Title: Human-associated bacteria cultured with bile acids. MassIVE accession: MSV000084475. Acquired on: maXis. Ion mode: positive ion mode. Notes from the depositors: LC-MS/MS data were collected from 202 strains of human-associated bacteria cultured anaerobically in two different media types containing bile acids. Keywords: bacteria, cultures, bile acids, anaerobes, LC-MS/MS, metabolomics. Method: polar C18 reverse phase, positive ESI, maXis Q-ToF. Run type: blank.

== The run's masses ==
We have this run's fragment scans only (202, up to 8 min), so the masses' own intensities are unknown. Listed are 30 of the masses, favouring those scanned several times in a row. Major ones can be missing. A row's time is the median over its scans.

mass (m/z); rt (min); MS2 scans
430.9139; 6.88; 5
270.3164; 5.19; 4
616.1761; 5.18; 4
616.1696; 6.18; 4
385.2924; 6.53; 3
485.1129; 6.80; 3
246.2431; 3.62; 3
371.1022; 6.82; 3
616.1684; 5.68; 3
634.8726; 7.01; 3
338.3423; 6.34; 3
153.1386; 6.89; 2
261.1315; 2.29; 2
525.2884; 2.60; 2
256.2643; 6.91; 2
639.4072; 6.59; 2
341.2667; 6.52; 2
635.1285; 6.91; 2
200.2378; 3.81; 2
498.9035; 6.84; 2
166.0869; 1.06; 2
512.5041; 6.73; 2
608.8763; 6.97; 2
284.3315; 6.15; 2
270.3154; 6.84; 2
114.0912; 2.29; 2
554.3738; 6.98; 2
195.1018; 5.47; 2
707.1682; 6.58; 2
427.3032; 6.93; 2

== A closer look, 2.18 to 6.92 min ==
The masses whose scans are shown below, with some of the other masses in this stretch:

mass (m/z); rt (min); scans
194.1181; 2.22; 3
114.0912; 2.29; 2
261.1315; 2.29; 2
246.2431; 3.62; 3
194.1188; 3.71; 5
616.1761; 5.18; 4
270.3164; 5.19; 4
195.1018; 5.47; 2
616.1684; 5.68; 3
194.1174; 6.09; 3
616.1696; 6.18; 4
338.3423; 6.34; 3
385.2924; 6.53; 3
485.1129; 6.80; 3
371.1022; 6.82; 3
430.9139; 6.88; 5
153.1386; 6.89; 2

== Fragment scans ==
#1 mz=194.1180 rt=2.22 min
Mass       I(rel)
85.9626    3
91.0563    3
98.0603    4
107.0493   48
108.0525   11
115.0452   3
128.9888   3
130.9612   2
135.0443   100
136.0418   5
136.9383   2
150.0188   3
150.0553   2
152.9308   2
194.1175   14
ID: Ion formula C11H16NO2+; adduct and structure open. Confidence 1.00.
Ranked candidates: (4-carboxyphenyl)methyl-trimethylazanium, C[N+](C)(C)Cc1ccc(C(=O)O)cc1 as [M]+ 0.14; 2-phenyl-2-(trimethylazaniumyl)acetate, C[N+](C)(C)C(C(=O)[O-])c1ccccc1 as [M+H]+ 0.03; C[N+](C)(C)CC(=O)c1ccc(O)cc1 as [M]+ (in silico) 0.03; other 0.80
Peak assignments: 194.1175 precursor; 135.0443 C8H7O2+; 107.0493 C7H7O+

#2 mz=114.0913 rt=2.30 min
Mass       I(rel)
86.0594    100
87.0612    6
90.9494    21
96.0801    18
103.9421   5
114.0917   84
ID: Ion C6H12NO+, likely [M+H]+ of C6H11NO; structure open. Confidence 0.93.
Ranked candidates for C6H11NO [M+H]+: 1-Ethyl-2-pyrrolidinone, CCN1CCCC1=O 0.32; other 0.68
Peak assignments: 114.0917 precursor; 96.0801 C6H10N+; 86.0594 C4H8NO+

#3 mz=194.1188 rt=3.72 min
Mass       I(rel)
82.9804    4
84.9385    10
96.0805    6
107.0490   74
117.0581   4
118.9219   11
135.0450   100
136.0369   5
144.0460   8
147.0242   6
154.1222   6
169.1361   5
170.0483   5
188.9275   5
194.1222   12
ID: Ion formula C11H16NO2+; adduct and structure open. Confidence 0.90.
Peak assignments: 135.0450 C8H7O2+; 107.0490 C7H7O+; 96.0805 C6H10N+

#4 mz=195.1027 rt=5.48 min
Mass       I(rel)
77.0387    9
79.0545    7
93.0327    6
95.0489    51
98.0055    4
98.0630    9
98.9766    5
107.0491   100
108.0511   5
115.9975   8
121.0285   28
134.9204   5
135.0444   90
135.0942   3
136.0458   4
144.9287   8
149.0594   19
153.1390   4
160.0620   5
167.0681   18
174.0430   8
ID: Ion C11H15O3+, likely [M+H]+ of C11H14O3; structure open. Confidence 0.96.
Ranked candidates for C11H14O3 [M+H]+: Ethyl 4-ethoxybenzoate, CCOC(=O)c1ccc(OCC)cc1 0.17; 1-(4-ethoxyphenyl)-2-methoxyethanone, CCOc1ccc(C(=O)COC)cc1 0.03; other 0.80
Peak assignments: 149.0594 C9H9O2+; 135.0444 C8H7O2+; 121.0285 C7H5O2+; 107.0491 C7H7O+; 95.0489 C6H7O+; 93.0327 C6H5O+; 79.0545 C6H7+; 77.0387 C6H5+

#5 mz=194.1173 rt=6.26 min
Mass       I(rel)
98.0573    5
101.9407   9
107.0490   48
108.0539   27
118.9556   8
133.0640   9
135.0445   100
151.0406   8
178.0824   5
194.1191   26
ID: Ion formula C11H16NO2+; adduct and structure open. Confidence 1.00.
Ranked candidates: (4-carboxyphenyl)methyl-trimethylazanium, C[N+](C)(C)Cc1ccc(C(=O)O)cc1 as [M]+ 0.14; 2-phenyl-2-(trimethylazaniumyl)acetate, C[N+](C)(C)C(C(=O)[O-])c1ccccc1 as [M+H]+ 0.03; C[N+](C)(C)CC(=O)c1ccc(O)cc1 as [M]+ (in silico) 0.03; other 0.80
Peak assignments: 194.1191 precursor; 135.0445 C8H7O2+; 133.0640 C9H9O+; 107.0490 C7H7O+

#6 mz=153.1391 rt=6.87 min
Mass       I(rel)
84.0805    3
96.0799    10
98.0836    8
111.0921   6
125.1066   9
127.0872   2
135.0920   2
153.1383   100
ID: Ion formula C9H17N2+; adduct and structure open. Confidence 1.00.
Peak assignments: 153.1383 precursor; 125.1066 C7H13N2+; 111.0921 C6H11N2+; 96.0799 C6H10N+; 84.0805 C5H10N+

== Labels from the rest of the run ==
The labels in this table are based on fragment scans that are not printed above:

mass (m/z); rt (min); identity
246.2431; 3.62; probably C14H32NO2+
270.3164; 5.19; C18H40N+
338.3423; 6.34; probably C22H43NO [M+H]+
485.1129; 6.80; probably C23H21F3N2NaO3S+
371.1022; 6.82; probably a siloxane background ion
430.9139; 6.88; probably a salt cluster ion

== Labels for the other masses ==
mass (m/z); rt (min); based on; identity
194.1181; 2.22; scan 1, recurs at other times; C11H16NO2+ (perhaps background, or a peak's tail)
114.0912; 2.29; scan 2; probably C6H11NO [M+H]+
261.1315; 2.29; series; likely an ethoxylated polymer, one of a series with steps of C2H4O
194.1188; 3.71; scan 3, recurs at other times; C11H16NO2+ (perhaps background, or a peak's tail)
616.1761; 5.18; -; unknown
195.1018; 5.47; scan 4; probably C11H14O3 [M+H]+
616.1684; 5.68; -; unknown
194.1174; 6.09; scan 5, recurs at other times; C11H16NO2+ (perhaps background, or a peak's tail)
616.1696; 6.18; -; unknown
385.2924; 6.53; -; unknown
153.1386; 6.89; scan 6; C9H17N2+